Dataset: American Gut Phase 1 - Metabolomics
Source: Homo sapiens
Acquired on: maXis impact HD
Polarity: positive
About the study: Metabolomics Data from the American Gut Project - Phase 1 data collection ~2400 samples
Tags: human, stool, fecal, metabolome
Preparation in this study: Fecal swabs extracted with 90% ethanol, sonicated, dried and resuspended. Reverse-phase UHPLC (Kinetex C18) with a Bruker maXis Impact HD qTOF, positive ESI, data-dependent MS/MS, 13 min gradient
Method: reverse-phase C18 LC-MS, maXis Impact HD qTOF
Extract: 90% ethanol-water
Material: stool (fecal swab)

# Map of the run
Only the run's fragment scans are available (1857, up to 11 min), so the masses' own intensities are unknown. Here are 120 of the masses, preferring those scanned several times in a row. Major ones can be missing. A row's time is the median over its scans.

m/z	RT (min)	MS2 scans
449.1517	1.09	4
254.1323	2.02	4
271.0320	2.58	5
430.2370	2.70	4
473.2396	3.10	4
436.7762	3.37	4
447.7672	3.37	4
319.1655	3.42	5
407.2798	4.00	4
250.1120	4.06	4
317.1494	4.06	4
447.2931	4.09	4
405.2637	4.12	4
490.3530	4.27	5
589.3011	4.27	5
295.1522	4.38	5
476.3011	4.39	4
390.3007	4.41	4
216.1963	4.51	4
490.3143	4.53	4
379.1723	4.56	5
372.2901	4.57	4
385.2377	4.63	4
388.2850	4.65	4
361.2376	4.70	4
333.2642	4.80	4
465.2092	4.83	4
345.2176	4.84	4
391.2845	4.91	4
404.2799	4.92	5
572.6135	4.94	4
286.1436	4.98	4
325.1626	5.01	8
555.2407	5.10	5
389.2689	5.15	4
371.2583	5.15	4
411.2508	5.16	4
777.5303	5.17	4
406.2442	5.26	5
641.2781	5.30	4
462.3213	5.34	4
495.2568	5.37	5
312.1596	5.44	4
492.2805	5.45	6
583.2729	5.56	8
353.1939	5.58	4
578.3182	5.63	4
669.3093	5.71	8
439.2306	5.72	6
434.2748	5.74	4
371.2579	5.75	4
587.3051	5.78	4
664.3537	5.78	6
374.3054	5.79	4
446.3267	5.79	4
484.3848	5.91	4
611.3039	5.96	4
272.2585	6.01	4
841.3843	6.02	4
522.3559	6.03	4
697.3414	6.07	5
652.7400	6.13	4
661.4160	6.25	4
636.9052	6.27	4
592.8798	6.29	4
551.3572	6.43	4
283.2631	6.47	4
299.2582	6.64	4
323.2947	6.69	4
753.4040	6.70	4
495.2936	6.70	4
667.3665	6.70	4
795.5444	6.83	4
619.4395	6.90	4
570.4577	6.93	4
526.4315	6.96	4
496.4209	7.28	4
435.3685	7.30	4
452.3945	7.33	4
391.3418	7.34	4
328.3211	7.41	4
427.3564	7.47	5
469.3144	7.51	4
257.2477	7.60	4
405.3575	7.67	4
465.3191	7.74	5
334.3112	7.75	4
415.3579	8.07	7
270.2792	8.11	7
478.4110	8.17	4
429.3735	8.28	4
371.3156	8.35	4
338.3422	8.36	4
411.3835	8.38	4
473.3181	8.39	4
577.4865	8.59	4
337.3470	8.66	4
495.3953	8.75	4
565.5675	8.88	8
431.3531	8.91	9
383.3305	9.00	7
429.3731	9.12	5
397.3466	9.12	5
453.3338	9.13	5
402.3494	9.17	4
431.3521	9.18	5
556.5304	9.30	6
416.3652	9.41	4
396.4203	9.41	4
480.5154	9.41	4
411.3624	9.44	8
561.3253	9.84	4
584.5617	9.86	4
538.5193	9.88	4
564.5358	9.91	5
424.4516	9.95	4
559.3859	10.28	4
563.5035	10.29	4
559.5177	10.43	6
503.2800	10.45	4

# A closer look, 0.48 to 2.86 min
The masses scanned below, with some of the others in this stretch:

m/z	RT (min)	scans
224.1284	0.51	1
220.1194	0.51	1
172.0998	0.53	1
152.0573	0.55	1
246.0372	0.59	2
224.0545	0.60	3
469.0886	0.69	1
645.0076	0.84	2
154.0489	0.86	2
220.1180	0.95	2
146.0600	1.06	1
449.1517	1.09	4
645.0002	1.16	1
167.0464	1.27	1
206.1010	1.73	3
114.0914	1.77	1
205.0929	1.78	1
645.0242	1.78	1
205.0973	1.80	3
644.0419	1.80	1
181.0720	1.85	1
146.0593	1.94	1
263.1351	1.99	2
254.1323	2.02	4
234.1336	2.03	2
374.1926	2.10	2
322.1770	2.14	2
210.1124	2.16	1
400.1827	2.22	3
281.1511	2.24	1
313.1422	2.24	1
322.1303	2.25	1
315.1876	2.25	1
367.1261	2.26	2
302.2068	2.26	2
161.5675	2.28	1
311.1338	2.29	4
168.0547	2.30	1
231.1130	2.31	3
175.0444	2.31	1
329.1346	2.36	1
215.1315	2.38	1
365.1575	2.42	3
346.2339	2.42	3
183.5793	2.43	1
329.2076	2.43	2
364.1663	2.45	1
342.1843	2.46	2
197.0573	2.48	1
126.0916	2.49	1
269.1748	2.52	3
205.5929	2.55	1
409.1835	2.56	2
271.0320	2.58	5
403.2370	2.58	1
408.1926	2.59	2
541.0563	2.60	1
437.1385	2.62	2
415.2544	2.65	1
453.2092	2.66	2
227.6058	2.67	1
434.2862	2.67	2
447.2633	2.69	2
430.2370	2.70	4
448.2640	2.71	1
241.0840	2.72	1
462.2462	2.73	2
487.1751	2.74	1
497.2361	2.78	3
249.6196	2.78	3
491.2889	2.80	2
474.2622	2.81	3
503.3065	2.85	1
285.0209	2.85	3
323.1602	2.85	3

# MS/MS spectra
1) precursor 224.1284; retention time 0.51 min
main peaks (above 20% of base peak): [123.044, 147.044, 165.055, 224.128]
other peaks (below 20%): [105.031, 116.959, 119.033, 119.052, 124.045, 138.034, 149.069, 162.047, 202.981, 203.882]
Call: Best ion formula, uncertain: C12H18NO3+. A better scan would help confirm this.

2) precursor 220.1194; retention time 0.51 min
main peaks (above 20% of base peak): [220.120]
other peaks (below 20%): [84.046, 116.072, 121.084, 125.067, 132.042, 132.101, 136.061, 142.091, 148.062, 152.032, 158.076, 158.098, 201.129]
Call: Composition C10H14N5O+; not identified further. A better scan would help confirm this.

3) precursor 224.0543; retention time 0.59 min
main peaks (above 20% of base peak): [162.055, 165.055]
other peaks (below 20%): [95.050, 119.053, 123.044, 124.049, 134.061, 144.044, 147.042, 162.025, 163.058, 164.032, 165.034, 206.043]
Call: Ion C10H10NO5+, likely [M+H]+ of C10H9NO5; structure open. A better scan would help confirm this. Estimated probability 0.88.
Peak assignments: m/z 123.044 C7H7O2+; m/z 144.044 C9H6NO+; m/z 162.055 C9H8NO2+; m/z 165.055 C9H9O3+; m/z 206.043 C10H8NO4+
Ranked candidates for C10H9NO5 [M+H]+: 2,3-dihydro-3,5-dihydroxy-2-oxo-3-indoleacetic acid, O=C(O)CC1(O)C(=O)Nc2ccc(O)cc21, p=36%; CC1(OC(=O)O)CC2=CC(=O)C(=O)C=C2N1, p=4%; 4,6-dihydroxy-2-oxo-1,3-dihydroquinoline-4-carboxylic acid, O=C1CC(O)(C(=O)O)c2cc(O)ccc2N1, p=3%; other, p=57%

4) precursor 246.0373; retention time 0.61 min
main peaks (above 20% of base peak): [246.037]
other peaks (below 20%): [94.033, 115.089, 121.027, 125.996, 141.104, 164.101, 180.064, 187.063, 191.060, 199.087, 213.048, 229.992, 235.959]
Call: Elutes with scan 3, and together they fit one molecule, C10H9NO5, as [M+H]+ there and [M+Na]+ here. The ion is then C10H9NNaO5+.

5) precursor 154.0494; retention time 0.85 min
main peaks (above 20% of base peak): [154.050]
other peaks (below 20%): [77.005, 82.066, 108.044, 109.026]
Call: Ion C7H8NO3+, likely [M+H]+ of C7H7NO3; structure open.

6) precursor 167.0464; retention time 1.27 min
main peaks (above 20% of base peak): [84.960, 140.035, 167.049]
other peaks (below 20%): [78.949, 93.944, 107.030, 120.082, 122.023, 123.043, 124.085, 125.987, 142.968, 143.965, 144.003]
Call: Reads as calcium adduct ion (CaC4H12N2ONa+). Estimated probability 0.62.

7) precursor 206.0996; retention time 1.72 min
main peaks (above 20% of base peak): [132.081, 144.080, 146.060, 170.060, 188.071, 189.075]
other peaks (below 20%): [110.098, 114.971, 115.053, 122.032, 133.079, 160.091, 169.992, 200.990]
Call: [M+H]+ of C11H12N2O2; best candidate, uncertain: Tryptophan, NC(Cc1c[nH]c2ccccc12)C(=O)O. The selected precursor is its M+1 isotope peak. Estimated probability 0.55.

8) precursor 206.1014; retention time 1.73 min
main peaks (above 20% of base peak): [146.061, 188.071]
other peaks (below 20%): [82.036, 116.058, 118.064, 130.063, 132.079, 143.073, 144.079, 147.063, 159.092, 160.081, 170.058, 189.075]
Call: Best ion formula, uncertain: C11H13N2O2+. The selected precursor is its M+1 isotope peak. Estimated probability 0.57.

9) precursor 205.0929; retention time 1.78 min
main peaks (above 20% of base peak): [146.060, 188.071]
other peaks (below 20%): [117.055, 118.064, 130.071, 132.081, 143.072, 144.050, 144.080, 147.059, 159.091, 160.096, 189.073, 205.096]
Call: Low-mass fragments fit 144.080 C10H10N+, 132.081 C9H10N+. No formula scored well. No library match.

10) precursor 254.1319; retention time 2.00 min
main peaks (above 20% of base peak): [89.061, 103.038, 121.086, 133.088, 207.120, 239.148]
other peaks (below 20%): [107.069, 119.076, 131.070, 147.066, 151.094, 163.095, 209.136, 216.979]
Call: Reads as magnesium adduct ion (MgC8H21N3O3Na+). Estimated probability 0.52.

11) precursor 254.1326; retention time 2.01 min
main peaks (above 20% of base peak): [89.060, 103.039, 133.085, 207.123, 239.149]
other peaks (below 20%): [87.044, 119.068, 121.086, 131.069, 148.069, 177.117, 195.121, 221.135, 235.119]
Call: Low-mass fragments fit 103.039 C4H7O3+. No formula scored well. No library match.

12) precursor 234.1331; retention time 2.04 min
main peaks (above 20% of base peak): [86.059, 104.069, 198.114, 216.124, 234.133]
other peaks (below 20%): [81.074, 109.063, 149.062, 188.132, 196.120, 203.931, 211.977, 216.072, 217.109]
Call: Tentatively Hopantenic acid, CC(C)(CO)C(O)C(=O)NCCCC(=O)O or a related isomer (C10H19NO5, [M+H]+).

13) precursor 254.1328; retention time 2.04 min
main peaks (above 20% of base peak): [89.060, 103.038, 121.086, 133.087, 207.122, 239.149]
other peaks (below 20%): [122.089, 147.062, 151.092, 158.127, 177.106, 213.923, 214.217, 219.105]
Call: Low-mass fragments fit 103.038 C4H7O3+, 89.060 C4H9O2+. Possible markers: 89.060 (polyethylene glycol unit). No formula scored well. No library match.

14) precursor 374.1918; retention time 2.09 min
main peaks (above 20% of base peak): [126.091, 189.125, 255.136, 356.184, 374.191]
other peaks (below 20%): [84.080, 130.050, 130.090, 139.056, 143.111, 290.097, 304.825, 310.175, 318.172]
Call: Low-mass fragments fit 130.050 C5H8NO3+, 126.091 C7H12NO+, 84.080 C5H10N+. No formula scored well. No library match.

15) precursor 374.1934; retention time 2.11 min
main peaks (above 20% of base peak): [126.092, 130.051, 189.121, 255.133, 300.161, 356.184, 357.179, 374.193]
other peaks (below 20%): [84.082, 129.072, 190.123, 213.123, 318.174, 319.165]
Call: Low-mass fragments fit 126.092 C7H12NO+. No formula scored well. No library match.

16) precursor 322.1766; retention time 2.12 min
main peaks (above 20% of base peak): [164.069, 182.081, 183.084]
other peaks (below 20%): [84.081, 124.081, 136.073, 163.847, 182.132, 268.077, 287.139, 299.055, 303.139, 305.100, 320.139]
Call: Ion C16H24N3O4+, likely [M+H]+ of C16H23N3O4; structure open. Estimated probability 0.83.
Peak assignments: m/z 84.081 C5H10N+; m/z 182.081 C9H12NO3+; m/z 287.139 C16H19N2O3+

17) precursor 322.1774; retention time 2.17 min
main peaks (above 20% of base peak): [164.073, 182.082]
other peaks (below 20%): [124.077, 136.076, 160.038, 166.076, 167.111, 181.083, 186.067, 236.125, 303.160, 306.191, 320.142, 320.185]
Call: Ion C16H24N3O4+, likely [M+H]+ of C16H23N3O4; structure open. A better scan would help confirm this. Estimated probability 0.75.
Peak assignments: m/z 136.076 C8H10NO+; m/z 182.082 C9H12NO3+

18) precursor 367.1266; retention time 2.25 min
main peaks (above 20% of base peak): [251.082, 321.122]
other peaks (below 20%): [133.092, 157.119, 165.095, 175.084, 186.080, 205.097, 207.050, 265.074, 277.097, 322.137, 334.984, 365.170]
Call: Best ion formula, uncertain: C20H19N2O5+. A better scan would help confirm this. Estimated probability 0.71.
Peak assignments: m/z 205.097 C11H13N2O2+; m/z 251.082 C15H11N2O2+; m/z 277.097 C17H13N2O2+; m/z 321.122 C19H17N2O3+

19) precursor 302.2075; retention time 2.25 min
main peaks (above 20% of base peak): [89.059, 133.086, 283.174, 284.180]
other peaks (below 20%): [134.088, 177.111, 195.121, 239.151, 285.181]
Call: Reads as magnesium adduct ion (MgC16H31O2Na+). Estimated probability 0.53.

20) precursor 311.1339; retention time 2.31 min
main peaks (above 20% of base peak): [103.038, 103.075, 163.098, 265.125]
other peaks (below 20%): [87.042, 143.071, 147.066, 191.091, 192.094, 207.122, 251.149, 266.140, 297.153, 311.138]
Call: Best ion formula, uncertain: C12H23O9+. Estimated probability 0.75.
Peak assignments: m/z 103.038 C4H7O3+; m/z 103.075 C5H11O2+; m/z 143.071 C7H11O3+; m/z 147.066 C6H11O4+; m/z 191.091 C8H15O5+; m/z 207.122 C9H19O5+
Ranked candidates for C12H22O9 [M+H]+: COC(=O)OCCOCCOCCOCCOC(=O)OC, p=13%; other, p=87%

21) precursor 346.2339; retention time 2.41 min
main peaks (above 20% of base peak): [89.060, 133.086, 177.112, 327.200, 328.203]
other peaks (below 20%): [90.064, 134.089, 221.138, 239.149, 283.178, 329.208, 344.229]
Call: Low-mass fragments fit 133.086 C6H13O3+, 89.060 C4H9O2+. Possible markers: 133.086 (polyethylene glycol unit), 89.060 (polyethylene glycol unit). No formula scored well. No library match.

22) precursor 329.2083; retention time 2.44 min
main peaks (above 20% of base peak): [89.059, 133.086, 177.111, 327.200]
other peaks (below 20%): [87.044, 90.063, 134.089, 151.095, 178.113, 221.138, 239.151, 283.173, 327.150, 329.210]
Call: Low-mass fragments fit 133.086 C6H13O3+, 89.059 C4H9O2+. Possible markers: 133.086 (polyethylene glycol unit), 89.059 (polyethylene glycol unit). No formula scored well. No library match.

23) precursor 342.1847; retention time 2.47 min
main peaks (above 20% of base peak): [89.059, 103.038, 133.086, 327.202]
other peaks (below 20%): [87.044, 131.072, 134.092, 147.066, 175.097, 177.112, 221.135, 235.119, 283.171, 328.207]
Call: Reads as magnesium adduct ion (MgC18H28N3S+). Estimated probability 0.64.

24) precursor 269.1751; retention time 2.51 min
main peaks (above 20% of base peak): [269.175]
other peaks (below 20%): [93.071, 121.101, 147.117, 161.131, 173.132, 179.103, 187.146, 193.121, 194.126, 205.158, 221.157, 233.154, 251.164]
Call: Composition C15H25O4+; not identified further.

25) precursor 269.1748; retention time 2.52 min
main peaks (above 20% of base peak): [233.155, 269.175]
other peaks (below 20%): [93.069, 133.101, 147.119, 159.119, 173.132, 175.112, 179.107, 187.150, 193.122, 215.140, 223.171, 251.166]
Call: Ion C15H25O4+, likely [M+H]+ of C15H24O4; structure open. Estimated probability 0.71.
Peak assignments: m/z 93.069 C7H9+; m/z 133.101 C10H13+; m/z 173.132 C13H17+; m/z 175.112 C12H15O+; m/z 179.107 C11H15O2+; m/z 193.122 C12H17O2+; m/z 233.155 C15H21O2+; m/z 269.175 C15H25O4+ precursor

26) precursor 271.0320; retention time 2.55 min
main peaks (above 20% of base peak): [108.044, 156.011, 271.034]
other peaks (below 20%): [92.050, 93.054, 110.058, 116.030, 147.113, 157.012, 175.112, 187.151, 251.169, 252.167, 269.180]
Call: Likely sulfamethizole, Cc1nnc(NS(=O)(=O)c2ccc(N)cc2)s1 (C9H10N4O2S2, [M+H]+). Estimated probability 0.89. Likely class: Benzene and substituted derivatives.
Peak assignments: m/z 92.050 C6H6N+ (piece *c1ccc(N)cc1); m/z 108.044 C6H6NO+; m/z 156.011 C6H6NO2S+ (piece *S(=O)(=O)c1ccc(N)cc1); m/z 271.034 C9H11N4O2S2+ precursor
Ranked candidates for C9H10N4O2S2 [M+H]+: sulfamethizole, Cc1nnc(NS(=O)(=O)c2ccc(N)cc2)s1, p=89%; other, p=11%

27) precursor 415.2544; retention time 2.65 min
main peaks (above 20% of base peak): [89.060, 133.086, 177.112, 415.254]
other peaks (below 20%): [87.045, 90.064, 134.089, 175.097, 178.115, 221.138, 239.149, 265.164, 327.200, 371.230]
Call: [M+H]+, C18H38O10, OCCOCCOCCOCCOCCOCCOCCOCCOCCO, Nonaethylene glycol [level 2] Stereochemistry is not determined. Compound class: Organooxygen compounds.
Peak assignments: m/z 89.060 C4H9O2+ (piece *CCOCCO); m/z 133.086 C6H13O3+ (piece *CCOCCOCCO); m/z 175.097 C8H15O4+; m/z 177.112 C8H17O4+ (piece *CCOCCOCCOCCO); m/z 221.138 C10H21O5+ (piece *CCOCCOCCOCCOCCO); m/z 239.149 C10H23O6+ (piece *OCCOCCOCCOCCOCCO); m/z 265.164 C12H25O6+ (piece *CCOCCOCCOCCOCCOCCO); m/z 327.200 C14H31O8+ (piece *OCCOCCOCCOCCOCCOCCOCCO); m/z 415.254 C18H39O10+ precursor

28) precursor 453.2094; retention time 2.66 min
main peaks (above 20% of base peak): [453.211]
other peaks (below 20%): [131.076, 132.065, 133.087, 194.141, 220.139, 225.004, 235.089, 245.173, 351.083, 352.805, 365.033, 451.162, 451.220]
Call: Comes out with scan 27, and the two masses fit one molecule, C18H38O10, as [M+H]+ there and [M+K]+ here. So this ion is probably C18H38KO10+.

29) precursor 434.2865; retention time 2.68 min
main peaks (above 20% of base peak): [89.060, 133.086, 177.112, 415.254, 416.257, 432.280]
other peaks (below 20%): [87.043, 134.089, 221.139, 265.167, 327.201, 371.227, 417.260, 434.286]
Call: [M+NH4]+ of C18H38O10; best candidate, uncertain: Nonaethylene glycol, OCCOCCOCCOCCOCCOCCOCCOCCOCCO. The selected precursor is its M+2 isotope peak. Estimated probability 0.57.

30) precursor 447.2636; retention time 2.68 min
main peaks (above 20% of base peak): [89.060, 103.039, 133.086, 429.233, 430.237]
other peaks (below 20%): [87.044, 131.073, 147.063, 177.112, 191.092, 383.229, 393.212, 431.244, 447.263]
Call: Low-mass fragments fit 103.039 C4H7O3+, 89.060 C4H9O2+, 87.044 C4H7O2+. Possible markers: 89.060 (polyethylene glycol unit). No formula scored well. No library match.

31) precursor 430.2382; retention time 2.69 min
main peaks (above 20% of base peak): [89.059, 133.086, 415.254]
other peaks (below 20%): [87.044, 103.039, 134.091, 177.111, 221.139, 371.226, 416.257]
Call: Low-mass fragments fit 133.086 C6H13O3+, 103.039 C4H7O3+, 89.059 C4H9O2+. Possible markers: 133.086 (polyethylene glycol unit), 89.059 (polyethylene glycol unit). No formula scored well. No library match.

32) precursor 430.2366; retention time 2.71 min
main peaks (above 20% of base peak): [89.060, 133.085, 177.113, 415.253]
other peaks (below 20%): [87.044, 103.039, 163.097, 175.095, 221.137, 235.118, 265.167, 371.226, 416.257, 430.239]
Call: Low-mass fragments fit 103.039 C4H7O3+, 89.060 C4H9O2+, 87.044 C4H7O2+. Possible markers: 89.060 (polyethylene glycol unit). No formula scored well. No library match.

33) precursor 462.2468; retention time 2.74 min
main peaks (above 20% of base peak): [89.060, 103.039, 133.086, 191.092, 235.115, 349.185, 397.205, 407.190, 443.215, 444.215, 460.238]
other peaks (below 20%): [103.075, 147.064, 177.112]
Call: Low-mass fragments fit 133.086 C6H13O3+, 103.075 C5H11O2+, 103.039 C4H7O3+, 89.060 C4H9O2+. Possible markers: 133.086 (polyethylene glycol unit), 89.060 (polyethylene glycol unit). No formula scored well. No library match.

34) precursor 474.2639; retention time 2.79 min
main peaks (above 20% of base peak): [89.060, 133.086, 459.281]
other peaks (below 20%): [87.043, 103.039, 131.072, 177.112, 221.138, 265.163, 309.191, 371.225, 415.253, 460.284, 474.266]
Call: Low-mass fragments fit 133.086 C6H13O3+, 103.039 C4H7O3+, 89.060 C4H9O2+. Possible markers: 133.086 (polyethylene glycol unit), 89.060 (polyethylene glycol unit). No formula scored well. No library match.

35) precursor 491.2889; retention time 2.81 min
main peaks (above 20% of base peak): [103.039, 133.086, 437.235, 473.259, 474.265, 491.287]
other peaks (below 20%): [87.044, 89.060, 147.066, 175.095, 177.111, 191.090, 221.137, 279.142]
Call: Best ion formula, uncertain: C28H44O5P+. This spectrum alone may not be enough to confirm it.

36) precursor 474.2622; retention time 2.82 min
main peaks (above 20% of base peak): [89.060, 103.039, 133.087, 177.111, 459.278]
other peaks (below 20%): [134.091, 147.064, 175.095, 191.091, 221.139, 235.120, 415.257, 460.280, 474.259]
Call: Low-mass fragments fit 133.087 C6H13O3+, 103.039 C4H7O3+, 89.060 C4H9O2+. Possible markers: 133.087 (polyethylene glycol unit), 89.060 (polyethylene glycol unit). No formula scored well. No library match.

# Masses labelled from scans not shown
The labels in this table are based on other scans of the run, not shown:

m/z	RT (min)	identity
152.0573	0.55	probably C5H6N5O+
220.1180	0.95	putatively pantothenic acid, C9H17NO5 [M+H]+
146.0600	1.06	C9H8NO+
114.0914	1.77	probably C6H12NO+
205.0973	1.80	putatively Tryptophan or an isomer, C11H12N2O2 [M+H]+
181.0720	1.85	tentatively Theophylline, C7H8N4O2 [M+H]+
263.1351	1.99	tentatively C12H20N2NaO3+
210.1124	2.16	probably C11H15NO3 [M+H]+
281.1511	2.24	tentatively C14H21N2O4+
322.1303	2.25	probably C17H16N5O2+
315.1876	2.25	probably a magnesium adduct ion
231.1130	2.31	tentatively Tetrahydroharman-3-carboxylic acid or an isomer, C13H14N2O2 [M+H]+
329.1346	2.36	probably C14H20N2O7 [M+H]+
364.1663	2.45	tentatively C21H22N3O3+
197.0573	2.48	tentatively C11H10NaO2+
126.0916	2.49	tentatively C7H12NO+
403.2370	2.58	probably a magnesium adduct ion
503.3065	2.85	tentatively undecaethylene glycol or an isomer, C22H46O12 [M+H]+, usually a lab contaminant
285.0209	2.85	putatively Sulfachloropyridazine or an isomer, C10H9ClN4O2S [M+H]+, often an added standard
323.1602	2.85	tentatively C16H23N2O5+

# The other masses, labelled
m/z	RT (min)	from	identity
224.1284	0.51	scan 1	tentatively C12H18NO3+
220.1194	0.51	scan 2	probably C10H14N5O+
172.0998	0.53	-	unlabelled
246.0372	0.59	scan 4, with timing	probably [M+Na]+ of the molecule that gives 224.0545 (C10H9NO5)
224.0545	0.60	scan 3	probably C10H9NO5 [M+H]+
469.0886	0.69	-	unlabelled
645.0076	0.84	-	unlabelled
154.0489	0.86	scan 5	probably C7H7NO3 [M+H]+
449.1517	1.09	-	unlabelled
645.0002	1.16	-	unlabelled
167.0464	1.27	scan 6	probably a calcium adduct ion
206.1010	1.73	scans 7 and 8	perhaps an isotope peak of C11H13N2O2+
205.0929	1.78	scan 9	unlabelled
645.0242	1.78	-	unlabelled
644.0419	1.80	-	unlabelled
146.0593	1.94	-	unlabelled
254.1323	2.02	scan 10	probably a magnesium adduct ion
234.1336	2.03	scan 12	tentatively Hopantenic acid or an isomer, C10H19NO5 [M+H]+
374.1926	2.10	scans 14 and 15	unlabelled
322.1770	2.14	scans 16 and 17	probably C16H23N3O4 [M+H]+
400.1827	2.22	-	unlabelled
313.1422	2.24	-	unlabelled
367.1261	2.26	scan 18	tentatively C20H19N2O5+
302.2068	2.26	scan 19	probably a magnesium adduct ion
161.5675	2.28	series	likely an ethoxylated polymer, one of a series 44.026 Da apart in neutral mass
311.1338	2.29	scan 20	tentatively C12H23O9+
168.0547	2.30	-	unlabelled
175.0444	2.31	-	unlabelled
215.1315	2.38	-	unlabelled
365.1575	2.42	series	likely an ethoxylated polymer, one of a series 44.026 Da apart in neutral mass
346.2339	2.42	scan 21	unlabelled
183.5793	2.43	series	likely an ethoxylated polymer, one of a series 44.026 Da apart in neutral mass
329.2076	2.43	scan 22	unlabelled
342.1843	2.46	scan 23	probably a magnesium adduct ion
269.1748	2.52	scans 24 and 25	probably C15H24O4 [M+H]+
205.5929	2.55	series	likely an ethoxylated polymer, one of a series 44.026 Da apart in neutral mass
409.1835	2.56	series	likely an ethoxylated polymer, one of a series 44.026 Da apart in neutral mass
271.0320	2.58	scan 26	likely sulfamethizole, C9H10N4O2S2 [M+H]+, often an added standard
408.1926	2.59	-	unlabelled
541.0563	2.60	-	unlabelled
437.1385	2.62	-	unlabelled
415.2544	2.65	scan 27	putatively Nonaethylene glycol, C18H38O10 [M+H]+, usually a lab contaminant
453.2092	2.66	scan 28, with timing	probably [M+K]+ of the molecule that gives 415.2544 (putatively Nonaethylene glycol), usually a lab contaminant
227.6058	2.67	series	likely an ethoxylated polymer, one of a series 44.026 Da apart in neutral mass
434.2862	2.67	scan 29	perhaps an isotope peak of C18H42NO10+
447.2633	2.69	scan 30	unlabelled
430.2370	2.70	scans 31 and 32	unlabelled
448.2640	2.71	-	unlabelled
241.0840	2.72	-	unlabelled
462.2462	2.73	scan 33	unlabelled
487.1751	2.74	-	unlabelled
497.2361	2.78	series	likely an ethoxylated polymer, one of a series 44.026 Da apart in neutral mass
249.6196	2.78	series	likely an ethoxylated polymer, one of a series 44.026 Da apart in neutral mass
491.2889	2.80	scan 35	tentatively C28H44O5P+
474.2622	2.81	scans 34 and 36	unlabelled

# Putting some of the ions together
- At 0.60 min, 2 masses probably come from one molecule, C10H9NO5: 224.0545 [M+H]+ and 246.0372 [M+Na]+.
- At 2.65 min, 2 masses probably come from one molecule, putatively Nonaethylene glycol (C18H38O10), usually a lab contaminant: 415.2544 [M+H]+ and 453.2092 [M+K]+.